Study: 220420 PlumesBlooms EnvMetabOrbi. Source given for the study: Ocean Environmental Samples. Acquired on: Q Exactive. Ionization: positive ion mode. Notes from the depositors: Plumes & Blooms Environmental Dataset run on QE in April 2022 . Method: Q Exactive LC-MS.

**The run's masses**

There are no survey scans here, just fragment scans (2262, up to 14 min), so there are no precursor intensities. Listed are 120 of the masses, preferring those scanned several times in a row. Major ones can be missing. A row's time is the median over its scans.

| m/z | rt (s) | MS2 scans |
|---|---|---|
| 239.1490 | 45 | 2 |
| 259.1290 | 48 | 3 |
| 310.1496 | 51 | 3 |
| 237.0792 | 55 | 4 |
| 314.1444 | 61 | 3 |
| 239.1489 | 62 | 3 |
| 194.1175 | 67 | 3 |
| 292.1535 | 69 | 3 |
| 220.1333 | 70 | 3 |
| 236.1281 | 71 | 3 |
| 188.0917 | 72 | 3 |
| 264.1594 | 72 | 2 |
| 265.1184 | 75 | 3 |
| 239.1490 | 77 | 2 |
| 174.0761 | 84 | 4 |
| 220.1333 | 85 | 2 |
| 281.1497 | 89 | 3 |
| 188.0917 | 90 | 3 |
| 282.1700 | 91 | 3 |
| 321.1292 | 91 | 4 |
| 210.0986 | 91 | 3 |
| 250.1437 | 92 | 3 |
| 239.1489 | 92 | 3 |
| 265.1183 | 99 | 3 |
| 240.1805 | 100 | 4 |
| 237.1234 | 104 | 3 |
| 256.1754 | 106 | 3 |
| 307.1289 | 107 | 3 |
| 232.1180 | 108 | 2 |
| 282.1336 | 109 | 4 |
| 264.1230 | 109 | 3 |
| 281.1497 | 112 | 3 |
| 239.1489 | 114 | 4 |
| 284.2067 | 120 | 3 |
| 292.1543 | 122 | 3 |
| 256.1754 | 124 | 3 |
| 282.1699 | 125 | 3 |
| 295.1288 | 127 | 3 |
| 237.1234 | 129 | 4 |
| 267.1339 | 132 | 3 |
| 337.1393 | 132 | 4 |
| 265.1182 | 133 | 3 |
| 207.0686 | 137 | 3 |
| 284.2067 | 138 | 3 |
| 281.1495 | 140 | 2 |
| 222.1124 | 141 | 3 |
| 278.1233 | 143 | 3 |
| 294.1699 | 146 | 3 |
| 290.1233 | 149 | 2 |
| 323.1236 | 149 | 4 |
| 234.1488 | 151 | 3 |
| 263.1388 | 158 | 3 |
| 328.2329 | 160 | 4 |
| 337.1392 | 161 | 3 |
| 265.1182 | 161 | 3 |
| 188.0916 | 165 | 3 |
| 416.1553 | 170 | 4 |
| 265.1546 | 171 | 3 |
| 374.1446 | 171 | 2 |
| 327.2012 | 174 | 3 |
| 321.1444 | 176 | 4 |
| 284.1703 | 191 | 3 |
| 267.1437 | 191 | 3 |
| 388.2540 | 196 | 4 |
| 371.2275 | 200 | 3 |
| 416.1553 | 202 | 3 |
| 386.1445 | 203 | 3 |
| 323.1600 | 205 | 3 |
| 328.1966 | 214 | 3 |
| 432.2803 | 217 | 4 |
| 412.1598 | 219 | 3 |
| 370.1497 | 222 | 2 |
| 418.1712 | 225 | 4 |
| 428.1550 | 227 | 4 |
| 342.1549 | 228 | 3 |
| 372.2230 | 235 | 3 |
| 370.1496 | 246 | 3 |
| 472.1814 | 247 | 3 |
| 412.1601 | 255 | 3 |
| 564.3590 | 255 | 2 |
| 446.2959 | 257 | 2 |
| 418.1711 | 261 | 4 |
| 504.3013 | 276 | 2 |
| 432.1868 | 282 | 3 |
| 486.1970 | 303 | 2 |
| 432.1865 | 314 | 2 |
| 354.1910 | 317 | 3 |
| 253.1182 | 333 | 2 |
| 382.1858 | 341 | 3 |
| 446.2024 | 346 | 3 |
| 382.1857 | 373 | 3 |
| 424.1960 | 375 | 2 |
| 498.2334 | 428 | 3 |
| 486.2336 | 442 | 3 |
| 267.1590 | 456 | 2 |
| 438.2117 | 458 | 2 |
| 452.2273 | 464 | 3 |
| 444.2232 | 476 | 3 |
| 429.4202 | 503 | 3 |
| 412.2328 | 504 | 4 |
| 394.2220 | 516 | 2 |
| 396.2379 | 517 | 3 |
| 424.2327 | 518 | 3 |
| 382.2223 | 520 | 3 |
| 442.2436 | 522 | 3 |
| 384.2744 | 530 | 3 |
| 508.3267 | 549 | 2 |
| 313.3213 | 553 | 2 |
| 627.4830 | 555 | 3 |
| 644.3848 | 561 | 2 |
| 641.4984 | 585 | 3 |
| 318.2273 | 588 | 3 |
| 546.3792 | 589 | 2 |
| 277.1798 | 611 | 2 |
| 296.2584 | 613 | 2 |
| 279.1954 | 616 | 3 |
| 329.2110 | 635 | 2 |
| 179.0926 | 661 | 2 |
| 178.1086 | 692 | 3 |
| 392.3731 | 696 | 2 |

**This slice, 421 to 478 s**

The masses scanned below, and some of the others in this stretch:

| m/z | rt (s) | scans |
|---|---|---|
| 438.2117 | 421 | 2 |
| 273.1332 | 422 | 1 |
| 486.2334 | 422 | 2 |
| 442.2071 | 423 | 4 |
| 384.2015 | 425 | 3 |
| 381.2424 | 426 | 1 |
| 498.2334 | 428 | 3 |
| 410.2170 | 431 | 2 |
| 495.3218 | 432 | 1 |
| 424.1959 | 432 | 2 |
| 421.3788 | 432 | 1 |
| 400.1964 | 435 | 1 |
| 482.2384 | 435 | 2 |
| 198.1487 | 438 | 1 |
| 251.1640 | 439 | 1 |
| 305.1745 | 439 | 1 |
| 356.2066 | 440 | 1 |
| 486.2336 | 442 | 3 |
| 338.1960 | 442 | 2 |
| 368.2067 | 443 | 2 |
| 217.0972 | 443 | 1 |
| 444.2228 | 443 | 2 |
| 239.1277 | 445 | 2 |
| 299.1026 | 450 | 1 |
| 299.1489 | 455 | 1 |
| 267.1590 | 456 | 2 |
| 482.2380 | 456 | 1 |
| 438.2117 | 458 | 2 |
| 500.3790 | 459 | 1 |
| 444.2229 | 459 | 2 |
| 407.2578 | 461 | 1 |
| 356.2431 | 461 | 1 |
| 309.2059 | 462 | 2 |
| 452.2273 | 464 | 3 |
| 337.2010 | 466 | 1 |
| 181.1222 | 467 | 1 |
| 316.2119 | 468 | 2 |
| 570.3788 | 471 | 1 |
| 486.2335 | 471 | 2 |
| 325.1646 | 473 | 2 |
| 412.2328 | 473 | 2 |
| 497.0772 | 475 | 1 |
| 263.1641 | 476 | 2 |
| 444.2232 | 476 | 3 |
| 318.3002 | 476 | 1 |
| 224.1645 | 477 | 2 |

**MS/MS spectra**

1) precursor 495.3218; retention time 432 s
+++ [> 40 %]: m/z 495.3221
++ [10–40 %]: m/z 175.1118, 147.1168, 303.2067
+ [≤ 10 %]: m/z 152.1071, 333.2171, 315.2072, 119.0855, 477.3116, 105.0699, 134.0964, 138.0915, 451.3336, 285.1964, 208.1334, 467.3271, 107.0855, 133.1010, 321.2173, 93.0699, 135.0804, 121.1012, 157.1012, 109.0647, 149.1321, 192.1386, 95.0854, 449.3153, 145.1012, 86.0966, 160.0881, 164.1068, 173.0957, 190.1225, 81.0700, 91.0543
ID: Ion formula C30H43N2O4+; adduct and structure open.
Assigned peaks:
  81.0700 = C6H9+
  86.0966 = C5H12N+
  91.0543 = C7H7+
  93.0699 = C7H9+
  95.0854 = C7H11+
  105.0699 = C8H9+
  107.0855 = C8H11+
  109.0647 = C7H9O+
  119.0855 = C9H11+
  121.1012 = C9H13+
  133.1010 = C10H13+
  134.0964 = C9H12N+
  135.0804 = C9H11O+
  138.0915 = C8H12NO+
  145.1012 = C11H13+
  147.1168 = C11H15+
  149.1321 = C11H17+
  152.1071 = C9H14NO+
  157.1012 = C12H13+
  164.1068 = C10H14NO+
  173.0957 = C12H13O+
  175.1118 = C12H15O+
  190.1225 = C12H16NO+
  192.1386 = C12H18NO+
  208.1334 = C12H18NO2+
  285.1964 = C18H25N2O+
  303.2067 = C18H27N2O2+
  315.2072 = C19H27N2O2+
  321.2173 = C18H29N2O3+
  333.2171 = C19H29N2O3+
  449.3153 = C29H41N2O2+
  467.3271 = C29H43N2O3+
  477.3116 = C30H41N2O3+
  495.3221 = C30H43N2O4+ (precursor)

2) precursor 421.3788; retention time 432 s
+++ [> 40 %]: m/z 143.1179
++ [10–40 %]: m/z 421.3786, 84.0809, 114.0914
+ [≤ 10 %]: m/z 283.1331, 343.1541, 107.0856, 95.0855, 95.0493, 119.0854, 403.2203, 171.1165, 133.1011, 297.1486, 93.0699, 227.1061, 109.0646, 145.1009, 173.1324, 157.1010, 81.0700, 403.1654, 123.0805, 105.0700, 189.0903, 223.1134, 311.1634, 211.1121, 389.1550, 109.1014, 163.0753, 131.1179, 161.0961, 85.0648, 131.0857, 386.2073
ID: Candidate ion formulas, none certain: C26H49N2O2+ 0.71. Assuming C26H49N2O2+: fragment formulas: 173.1324 C13H17+, 171.1165 C13H15+, 157.1010 C12H13+, 145.1009 C11H13+, 143.1179 C7H15N2O+, 133.1011 C10H13+, 119.0854 C9H11+, 114.0914 C6H12NO+, 109.0646 C7H9O+, 107.0856 C8H11+, 95.0855 C7H11+, 95.0493 C6H7O+, 93.0699 C7H9+, 84.0809 C5H10N+, 81.0700 C6H9+. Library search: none.

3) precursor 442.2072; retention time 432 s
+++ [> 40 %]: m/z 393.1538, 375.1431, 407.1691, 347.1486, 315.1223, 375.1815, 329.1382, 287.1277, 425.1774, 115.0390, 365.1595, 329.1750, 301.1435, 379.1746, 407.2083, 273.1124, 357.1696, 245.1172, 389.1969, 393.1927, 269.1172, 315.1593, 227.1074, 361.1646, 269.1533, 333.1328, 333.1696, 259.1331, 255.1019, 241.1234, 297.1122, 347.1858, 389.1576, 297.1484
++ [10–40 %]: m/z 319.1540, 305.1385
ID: C21H32NO9+; most likely C21H28O9 as [M+NH4]+. No structure assigned.
Assigned peaks:
  115.0390 = C5H7O3+
  227.1074 = C15H15O2+
  241.1234 = C16H17O2+
  245.1172 = C15H17O3+
  259.1331 = C16H19O3+
  269.1533 = C18H21O2+
  297.1122 = C18H17O4+
  297.1484 = C19H21O3+
  301.1435 = C18H21O4+
  305.1385 = C17H21O5+
  315.1223 = C18H19O5+
  315.1593 = C19H23O4+
  319.1540 = C18H23O5+
  329.1382 = C19H21O5+
  329.1750 = C20H25O4+
  333.1328 = C18H21O6+
  333.1696 = C19H25O5+
  347.1486 = C19H23O6+
  347.1858 = C20H27O5+
  361.1646 = C20H25O6+
  365.1595 = C19H25O7+
  375.1431 = C20H23O7+
  379.1746 = C20H27O7+
  393.1538 = C20H25O8+
  407.1691 = C21H27O8+

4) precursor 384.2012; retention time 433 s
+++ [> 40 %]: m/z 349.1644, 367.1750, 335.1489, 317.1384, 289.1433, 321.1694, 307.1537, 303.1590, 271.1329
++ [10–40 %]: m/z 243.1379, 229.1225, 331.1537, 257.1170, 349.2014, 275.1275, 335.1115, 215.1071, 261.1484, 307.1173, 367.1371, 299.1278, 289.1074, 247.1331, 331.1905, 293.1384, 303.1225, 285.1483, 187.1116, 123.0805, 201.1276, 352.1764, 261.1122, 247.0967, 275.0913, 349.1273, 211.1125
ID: C19H30NO7+; most likely C19H26O7 as [M+NH4]+. No structure assigned.
Assigned peaks:
  123.0805 = C8H11O+
  187.1116 = C13H15O+
  201.1276 = C14H17O+
  211.1125 = C15H15O+
  243.1379 = C16H19O2+
  247.1331 = C15H19O3+
  257.1170 = C16H17O3+
  261.1484 = C16H21O3+
  271.1329 = C17H19O3+
  275.1275 = C16H19O4+
  285.1483 = C18H21O3+
  289.1074 = C16H17O5+
  289.1433 = C17H21O4+
  293.1384 = C16H21O5+
  299.1278 = C18H19O4+
  303.1225 = C17H19O5+
  303.1590 = C18H23O4+
  307.1173 = C16H19O6+
  307.1537 = C17H23O5+
  317.1384 = C18H21O5+
  321.1694 = C18H25O5+
  331.1537 = C19H23O5+
  335.1489 = C18H23O6+
  349.1644 = C19H25O6+
  352.1764 = C18H26NO6+
  367.1750 = C19H27O7+

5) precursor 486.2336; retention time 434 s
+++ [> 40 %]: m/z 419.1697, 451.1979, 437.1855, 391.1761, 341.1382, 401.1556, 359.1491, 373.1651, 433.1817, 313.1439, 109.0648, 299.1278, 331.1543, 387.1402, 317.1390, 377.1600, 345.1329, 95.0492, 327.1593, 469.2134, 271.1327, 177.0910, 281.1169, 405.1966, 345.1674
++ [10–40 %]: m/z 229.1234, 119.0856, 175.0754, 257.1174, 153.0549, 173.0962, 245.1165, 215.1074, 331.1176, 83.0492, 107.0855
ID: C23H36NO10+; most likely C23H32O10 as [M+NH4]+. No structure assigned.
Assigned peaks:
  83.0492 = C5H7O+
  95.0492 = C6H7O+
  107.0855 = C8H11+
  109.0648 = C7H9O+
  119.0856 = C9H11+
  153.0549 = C8H9O3+
  173.0962 = C12H13O+
  175.0754 = C11H11O2+
  177.0910 = C11H13O2+
  215.1074 = C14H15O2+
  245.1165 = C15H17O3+
  257.1174 = C16H17O3+
  327.1593 = C20H23O4+
  341.1382 = C20H21O5+
  359.1491 = C20H23O6+
  373.1651 = C21H25O6+
  377.1600 = C20H25O7+
  391.1761 = C21H27O7+
  419.1697 = C22H27O8+

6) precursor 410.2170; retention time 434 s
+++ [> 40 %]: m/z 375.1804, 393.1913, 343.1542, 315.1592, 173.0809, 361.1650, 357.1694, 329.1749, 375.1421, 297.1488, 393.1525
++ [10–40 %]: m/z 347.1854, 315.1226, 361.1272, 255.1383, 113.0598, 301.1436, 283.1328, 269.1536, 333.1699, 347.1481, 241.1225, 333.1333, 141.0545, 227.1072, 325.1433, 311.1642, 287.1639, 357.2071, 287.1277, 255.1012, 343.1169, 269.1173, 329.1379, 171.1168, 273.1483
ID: C21H32NO7+; most likely C21H28O7 as [M+NH4]+. No structure assigned.
Assigned peaks:
  113.0598 = C6H9O2+
  141.0545 = C7H9O3+
  171.1168 = C13H15+
  173.0809 = C8H13O4+
  269.1536 = C18H21O2+
  273.1483 = C17H21O3+
  283.1328 = C18H19O3+
  287.1639 = C18H23O3+
  297.1488 = C19H21O3+
  301.1436 = C18H21O4+
  311.1642 = C20H23O3+
  315.1226 = C18H19O5+
  315.1592 = C19H23O4+
  325.1433 = C20H21O4+
  329.1379 = C19H21O5+
  329.1749 = C20H25O4+
  333.1333 = C18H21O6+
  333.1699 = C19H25O5+
  343.1542 = C20H23O5+
  347.1481 = C19H23O6+
  347.1854 = C20H27O5+
  357.1694 = C21H25O5+
  361.1650 = C20H25O6+
  375.1804 = C21H27O6+
  393.1913 = C21H29O7+

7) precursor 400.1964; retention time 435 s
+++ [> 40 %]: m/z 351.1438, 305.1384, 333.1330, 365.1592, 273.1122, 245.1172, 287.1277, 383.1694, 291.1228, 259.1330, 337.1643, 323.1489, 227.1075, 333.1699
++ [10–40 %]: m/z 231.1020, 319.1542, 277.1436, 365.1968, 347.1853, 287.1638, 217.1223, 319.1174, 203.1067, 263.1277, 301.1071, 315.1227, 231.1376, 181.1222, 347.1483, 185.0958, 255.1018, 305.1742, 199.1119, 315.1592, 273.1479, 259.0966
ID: C19H30NO8+; most likely C19H26O8 as [M+NH4]+. No structure assigned.
Assigned peaks:
  181.1222 = C11H17O2+
  185.0958 = C13H13O+
  199.1119 = C14H15O+
  203.1067 = C13H15O2+
  217.1223 = C14H17O2+
  231.1376 = C15H19O2+
  255.1018 = C16H15O3+
  259.1330 = C16H19O3+
  263.1277 = C15H19O4+
  273.1122 = C16H17O4+
  273.1479 = C17H21O3+
  277.1436 = C16H21O4+
  287.1277 = C17H19O4+
  287.1638 = C18H23O3+
  291.1228 = C16H19O5+
  301.1071 = C17H17O5+
  305.1384 = C17H21O5+
  305.1742 = C18H25O4+
  315.1227 = C18H19O5+
  319.1174 = C17H19O6+
  319.1542 = C18H23O5+
  323.1489 = C17H23O6+
  333.1330 = C18H21O6+
  337.1643 = C18H25O6+
  347.1483 = C19H23O6+
  351.1438 = C18H23O7+
  365.1592 = C19H25O7+
  383.1694 = C19H27O8+

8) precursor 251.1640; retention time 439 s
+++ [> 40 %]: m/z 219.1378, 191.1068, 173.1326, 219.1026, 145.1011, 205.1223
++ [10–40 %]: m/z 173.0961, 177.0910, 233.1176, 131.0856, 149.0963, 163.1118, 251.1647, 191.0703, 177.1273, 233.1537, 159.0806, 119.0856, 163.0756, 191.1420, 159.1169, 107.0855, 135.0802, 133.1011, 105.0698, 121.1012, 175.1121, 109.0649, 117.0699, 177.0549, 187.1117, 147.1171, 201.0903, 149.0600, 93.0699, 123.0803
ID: C15H23O3+; most likely C15H22O3 as [M+H]+. No structure assigned.
Assigned peaks:
  93.0699 = C7H9+
  105.0698 = C8H9+
  107.0855 = C8H11+
  109.0649 = C7H9O+
  117.0699 = C9H9+
  119.0856 = C9H11+
  121.1012 = C9H13+
  123.0803 = C8H11O+
  131.0856 = C10H11+
  133.1011 = C10H13+
  135.0802 = C9H11O+
  145.1011 = C11H13+
  147.1171 = C11H15+
  149.0600 = C9H9O2+
  149.0963 = C10H13O+
  159.1169 = C12H15+
  163.0756 = C10H11O2+
  163.1118 = C11H15O+
  173.0961 = C12H13O+
  173.1326 = C13H17+
  175.1121 = C12H15O+
  177.0910 = C11H13O2+
  177.1273 = C12H17O+
  187.1117 = C13H15O+
  191.1068 = C12H15O2+
  205.1223 = C13H17O2+
  219.1378 = C14H19O2+
  233.1537 = C15H21O2+
  251.1647 = C15H23O3+ (precursor)

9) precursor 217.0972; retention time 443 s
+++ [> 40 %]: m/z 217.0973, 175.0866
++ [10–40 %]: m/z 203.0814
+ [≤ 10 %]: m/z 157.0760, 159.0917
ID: C12H13N2O2+; most likely C12H12N2O2 as [M+H]+. No structure assigned.
Assigned peaks:
  157.0760 = C10H9N2+
  159.0917 = C10H11N2+
  175.0866 = C10H11N2O+
  203.0814 = C11H11N2O2+
  217.0973 = C12H13N2O2+ (precursor)

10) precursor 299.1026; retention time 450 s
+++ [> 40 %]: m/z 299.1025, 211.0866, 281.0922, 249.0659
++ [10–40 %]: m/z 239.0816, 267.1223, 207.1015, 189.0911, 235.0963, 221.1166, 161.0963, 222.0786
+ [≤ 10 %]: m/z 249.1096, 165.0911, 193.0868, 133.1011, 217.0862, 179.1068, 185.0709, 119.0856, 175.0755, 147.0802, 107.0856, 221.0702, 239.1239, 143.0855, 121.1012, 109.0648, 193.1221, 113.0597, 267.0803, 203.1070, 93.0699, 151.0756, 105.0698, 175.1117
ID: C16H15N2O4+; most likely C16H14N2O4 as [M+H]+. No structure assigned.
Assigned peaks:
  107.0856 = C8H11+
  109.0648 = C7H9O+
  119.0856 = C9H11+
  143.0855 = C11H11+
  147.0802 = C10H11O+
  175.0755 = C11H11O2+
  185.0709 = C11H9N2O+
  189.0911 = C12H13O2+
  211.0866 = C13H11N2O+
  217.0862 = C13H13O3+
  221.0702 = C14H9N2O+
  222.0786 = C14H10N2O+•
  239.0816 = C14H11N2O2+
  249.0659 = C15H9N2O2+
  281.0922 = C16H13N2O3+
  299.1025 = C16H15N2O4+ (precursor)
Possible structures for C16H14N2O4 [M+H]+ (probability):
  COC(=O)C(O)CC(=O)c1nccc2c1[nH]c1ccccc12 (in silico): 0.15
  something else: 0.85

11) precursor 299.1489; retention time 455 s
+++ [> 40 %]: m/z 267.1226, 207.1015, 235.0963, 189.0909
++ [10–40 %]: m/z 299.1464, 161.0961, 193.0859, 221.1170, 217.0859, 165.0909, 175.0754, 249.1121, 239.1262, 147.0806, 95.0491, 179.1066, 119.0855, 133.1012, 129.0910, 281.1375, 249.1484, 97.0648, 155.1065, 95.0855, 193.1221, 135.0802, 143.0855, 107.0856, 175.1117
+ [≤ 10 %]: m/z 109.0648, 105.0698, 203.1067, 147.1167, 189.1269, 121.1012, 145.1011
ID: C15H23O6+; most likely C15H22O6 as [M+H]+. No structure assigned.
Assigned peaks:
  95.0491 = C6H7O+
  95.0855 = C7H11+
  97.0648 = C6H9O+
  105.0698 = C8H9+
  107.0856 = C8H11+
  109.0648 = C7H9O+
  119.0855 = C9H11+
  121.1012 = C9H13+
  129.0910 = C7H13O2+
  133.1012 = C10H13+
  135.0802 = C9H11O+
  143.0855 = C11H11+
  145.1011 = C11H13+
  147.0806 = C10H11O+
  147.1167 = C11H15+
  155.1065 = C9H15O2+
  161.0961 = C11H13O+
  165.0909 = C10H13O2+
  175.1117 = C12H15O+
  179.1066 = C11H15O2+
  189.0909 = C12H13O2+
  189.1269 = C13H17O+
  193.0859 = C11H13O3+
  193.1221 = C12H17O2+
  203.1067 = C13H15O2+
  207.1015 = C12H15O3+
  217.0859 = C13H13O3+
  221.1170 = C13H17O3+
  235.0963 = C13H15O4+
  249.1121 = C14H17O4+
  267.1226 = C14H19O5+
  281.1375 = C15H21O5+
  299.1464 = C15H23O6+ (precursor)

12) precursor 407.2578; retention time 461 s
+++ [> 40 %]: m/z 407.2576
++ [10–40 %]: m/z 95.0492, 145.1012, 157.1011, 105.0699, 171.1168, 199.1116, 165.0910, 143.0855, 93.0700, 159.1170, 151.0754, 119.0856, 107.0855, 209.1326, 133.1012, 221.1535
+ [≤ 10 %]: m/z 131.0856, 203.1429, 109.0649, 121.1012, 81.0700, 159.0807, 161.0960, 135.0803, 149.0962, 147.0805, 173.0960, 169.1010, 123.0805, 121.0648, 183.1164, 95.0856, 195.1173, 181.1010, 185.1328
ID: Best ion formula, uncertain: C27H35O3+.
Assigned peaks:
  81.0700 = C6H9+
  93.0700 = C7H9+
  95.0492 = C6H7O+
  95.0856 = C7H11+
  105.0699 = C8H9+
  107.0855 = C8H11+
  109.0649 = C7H9O+
  119.0856 = C9H11+
  121.0648 = C8H9O+
  121.1012 = C9H13+
  123.0805 = C8H11O+
  131.0856 = C10H11+
  133.1012 = C10H13+
  135.0803 = C9H11O+
  143.0855 = C11H11+
  145.1012 = C11H13+
  147.0805 = C10H11O+
  149.0962 = C10H13O+
  151.0754 = C9H11O2+
  157.1011 = C12H13+
  159.0807 = C11H11O+
  159.1170 = C12H15+
  161.0960 = C11H13O+
  165.0910 = C10H13O2+
  169.1010 = C13H13+
  171.1168 = C13H15+
  173.0960 = C12H13O+
  181.1010 = C14H13+
  183.1164 = C14H15+
  185.1328 = C14H17+
  195.1173 = C15H15+
  199.1116 = C14H15O+
  203.1429 = C14H19O+
  209.1326 = C16H17+
  221.1535 = C14H21O2+
  407.2576 = C27H35O3+ (precursor)

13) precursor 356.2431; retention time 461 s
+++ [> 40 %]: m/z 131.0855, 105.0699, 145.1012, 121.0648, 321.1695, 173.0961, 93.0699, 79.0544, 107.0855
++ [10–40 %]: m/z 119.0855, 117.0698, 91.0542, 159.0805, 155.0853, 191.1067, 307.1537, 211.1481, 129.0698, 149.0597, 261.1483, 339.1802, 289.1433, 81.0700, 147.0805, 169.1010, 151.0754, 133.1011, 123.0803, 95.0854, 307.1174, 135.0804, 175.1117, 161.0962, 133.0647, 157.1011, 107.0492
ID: C19H34NO5+; most likely C19H30O5 as [M+NH4]+. No structure assigned.
Assigned peaks:
  79.0544 = C6H7+
  81.0700 = C6H9+
  91.0542 = C7H7+
  93.0699 = C7H9+
  95.0854 = C7H11+
  105.0699 = C8H9+
  107.0492 = C7H7O+
  107.0855 = C8H11+
  117.0698 = C9H9+
  119.0855 = C9H11+
  121.0648 = C8H9O+
  123.0803 = C8H11O+
  129.0698 = C10H9+
  131.0855 = C10H11+
  133.0647 = C9H9O+
  133.1011 = C10H13+
  135.0804 = C9H11O+
  145.1012 = C11H13+
  147.0805 = C10H11O+
  149.0597 = C9H9O2+
  151.0754 = C9H11O2+
  155.0853 = C12H11+
  157.1011 = C12H13+
  159.0805 = C11H11O+
  161.0962 = C11H13O+
  169.1010 = C13H13+
  173.0961 = C12H13O+
  175.1117 = C12H15O+
  191.1067 = C12H15O2+
  211.1481 = C16H19+
  261.1483 = C16H21O3+

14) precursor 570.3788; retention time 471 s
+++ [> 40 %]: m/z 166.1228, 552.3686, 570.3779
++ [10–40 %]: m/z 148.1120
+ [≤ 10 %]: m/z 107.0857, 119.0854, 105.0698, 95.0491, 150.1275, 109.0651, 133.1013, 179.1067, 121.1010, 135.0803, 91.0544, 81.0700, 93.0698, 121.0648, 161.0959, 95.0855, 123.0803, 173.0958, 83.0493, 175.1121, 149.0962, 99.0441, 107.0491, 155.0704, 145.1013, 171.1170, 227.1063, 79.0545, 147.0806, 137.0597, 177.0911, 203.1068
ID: Best ion formula, uncertain: C34H52NO6+. The call may need more than this one scan.
Assigned peaks:
  107.0857 = C8H11+
  119.0854 = C9H11+
  148.1120 = C10H14N+
  166.1228 = C10H16NO+
  552.3686 = C34H50NO5+
  570.3779 = C34H52NO6+ (precursor)

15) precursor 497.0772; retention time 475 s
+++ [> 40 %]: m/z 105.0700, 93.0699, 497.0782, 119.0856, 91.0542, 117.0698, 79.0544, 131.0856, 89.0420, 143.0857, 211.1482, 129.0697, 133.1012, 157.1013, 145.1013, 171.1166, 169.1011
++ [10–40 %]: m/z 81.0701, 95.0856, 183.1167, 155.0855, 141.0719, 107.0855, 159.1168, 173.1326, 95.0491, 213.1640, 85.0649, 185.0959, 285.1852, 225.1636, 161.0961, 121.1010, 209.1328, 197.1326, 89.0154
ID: The ion is best explained as C17H21O17+.
Assigned peaks:
  79.0544 = C6H7+
  81.0701 = C6H9+
  85.0649 = C5H9O+
  91.0542 = C7H7+
  93.0699 = C7H9+
  95.0491 = C6H7O+
  95.0856 = C7H11+
  105.0700 = C8H9+
  107.0855 = C8H11+
  117.0698 = C9H9+
  119.0856 = C9H11+
  121.1010 = C9H13+
  129.0697 = C10H9+
  131.0856 = C10H11+
  133.1012 = C10H13+
  143.0857 = C11H11+
  145.1013 = C11H13+
  155.0855 = C12H11+
  157.1013 = C12H13+
  161.0961 = C11H13O+
  185.0959 = C13H13O+
  497.0782 = C17H21O17+ (precursor)

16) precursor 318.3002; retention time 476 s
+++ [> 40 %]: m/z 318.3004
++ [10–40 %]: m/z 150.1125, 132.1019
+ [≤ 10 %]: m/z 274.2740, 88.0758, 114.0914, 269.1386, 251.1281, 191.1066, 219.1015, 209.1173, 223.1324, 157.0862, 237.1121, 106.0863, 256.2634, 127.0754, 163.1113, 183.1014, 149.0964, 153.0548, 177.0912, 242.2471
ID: C18H40NO3+; most likely C18H40NO3 as [M]+. No structure assigned.
Assigned peaks:
  88.0758 = C4H10NO+
  106.0863 = C4H12NO2+
  114.0914 = C6H12NO+
  127.0754 = C7H11O2+
  132.1019 = C6H14NO2+
  150.1125 = C6H16NO3+
  256.2634 = C16H34NO+
  274.2740 = C16H36NO2+
  318.3004 = C18H40NO3+ (precursor)
Possible structures for C18H40NO3 [M]+ (probability):
  dodecyl-tris(2-hydroxyethyl)azanium, CCCCCCCCCCCC[N+](CCO)(CCO)CCO: 0.31
  something else: 0.69

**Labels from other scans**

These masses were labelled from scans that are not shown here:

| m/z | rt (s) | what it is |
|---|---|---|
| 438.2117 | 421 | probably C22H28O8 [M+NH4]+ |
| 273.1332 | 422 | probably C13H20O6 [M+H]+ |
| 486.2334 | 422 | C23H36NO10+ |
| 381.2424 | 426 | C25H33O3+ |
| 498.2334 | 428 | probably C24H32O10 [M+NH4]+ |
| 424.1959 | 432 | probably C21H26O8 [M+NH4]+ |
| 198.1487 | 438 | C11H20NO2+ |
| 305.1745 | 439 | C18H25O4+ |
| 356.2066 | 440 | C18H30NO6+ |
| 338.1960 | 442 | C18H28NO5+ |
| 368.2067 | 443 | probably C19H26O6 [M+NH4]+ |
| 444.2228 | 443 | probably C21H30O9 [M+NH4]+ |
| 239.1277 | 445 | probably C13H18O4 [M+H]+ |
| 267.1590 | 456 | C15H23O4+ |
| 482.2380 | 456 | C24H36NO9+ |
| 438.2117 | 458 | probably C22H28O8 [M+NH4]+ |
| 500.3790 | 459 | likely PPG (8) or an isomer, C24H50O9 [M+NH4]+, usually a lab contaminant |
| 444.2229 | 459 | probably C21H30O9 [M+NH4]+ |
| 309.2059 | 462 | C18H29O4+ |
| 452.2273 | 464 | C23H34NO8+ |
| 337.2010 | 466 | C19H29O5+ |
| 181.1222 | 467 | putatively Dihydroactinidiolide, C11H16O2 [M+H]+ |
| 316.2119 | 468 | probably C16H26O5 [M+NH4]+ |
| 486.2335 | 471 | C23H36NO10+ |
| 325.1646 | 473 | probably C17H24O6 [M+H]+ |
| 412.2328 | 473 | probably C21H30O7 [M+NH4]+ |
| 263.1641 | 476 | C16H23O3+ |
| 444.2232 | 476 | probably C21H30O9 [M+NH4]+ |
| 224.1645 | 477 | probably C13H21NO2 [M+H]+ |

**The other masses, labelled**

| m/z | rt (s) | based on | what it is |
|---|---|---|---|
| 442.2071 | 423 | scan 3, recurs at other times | probably C21H28O9 [M+NH4]+ (perhaps background, or a peak's tail) |
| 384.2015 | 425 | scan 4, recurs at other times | probably C19H26O7 [M+NH4]+ (perhaps background, or a peak's tail) |
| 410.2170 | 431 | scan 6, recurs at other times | probably C21H28O7 [M+NH4]+ (perhaps background, or a peak's tail) |
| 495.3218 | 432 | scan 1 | C30H43N2O4+ |
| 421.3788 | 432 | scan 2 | unlabelled |
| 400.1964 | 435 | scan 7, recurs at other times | probably C19H26O8 [M+NH4]+ (perhaps background, or a peak's tail) |
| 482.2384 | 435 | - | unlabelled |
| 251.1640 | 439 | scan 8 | probably C15H22O3 [M+H]+ |
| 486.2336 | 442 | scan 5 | probably C23H32O10 [M+NH4]+ |
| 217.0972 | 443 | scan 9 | probably C12H12N2O2 [M+H]+ |
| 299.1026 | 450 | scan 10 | probably C16H14N2O4 [M+H]+ |
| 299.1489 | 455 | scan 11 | probably C15H22O6 [M+H]+ |
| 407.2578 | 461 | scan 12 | tentatively C27H35O3+ |
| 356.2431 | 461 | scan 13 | probably C19H30O5 [M+NH4]+ |
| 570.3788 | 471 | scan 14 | tentatively C34H52NO6+ |
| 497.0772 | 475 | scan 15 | C17H21O17+ |
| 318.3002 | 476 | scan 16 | probably C18H40NO3 [M]+ |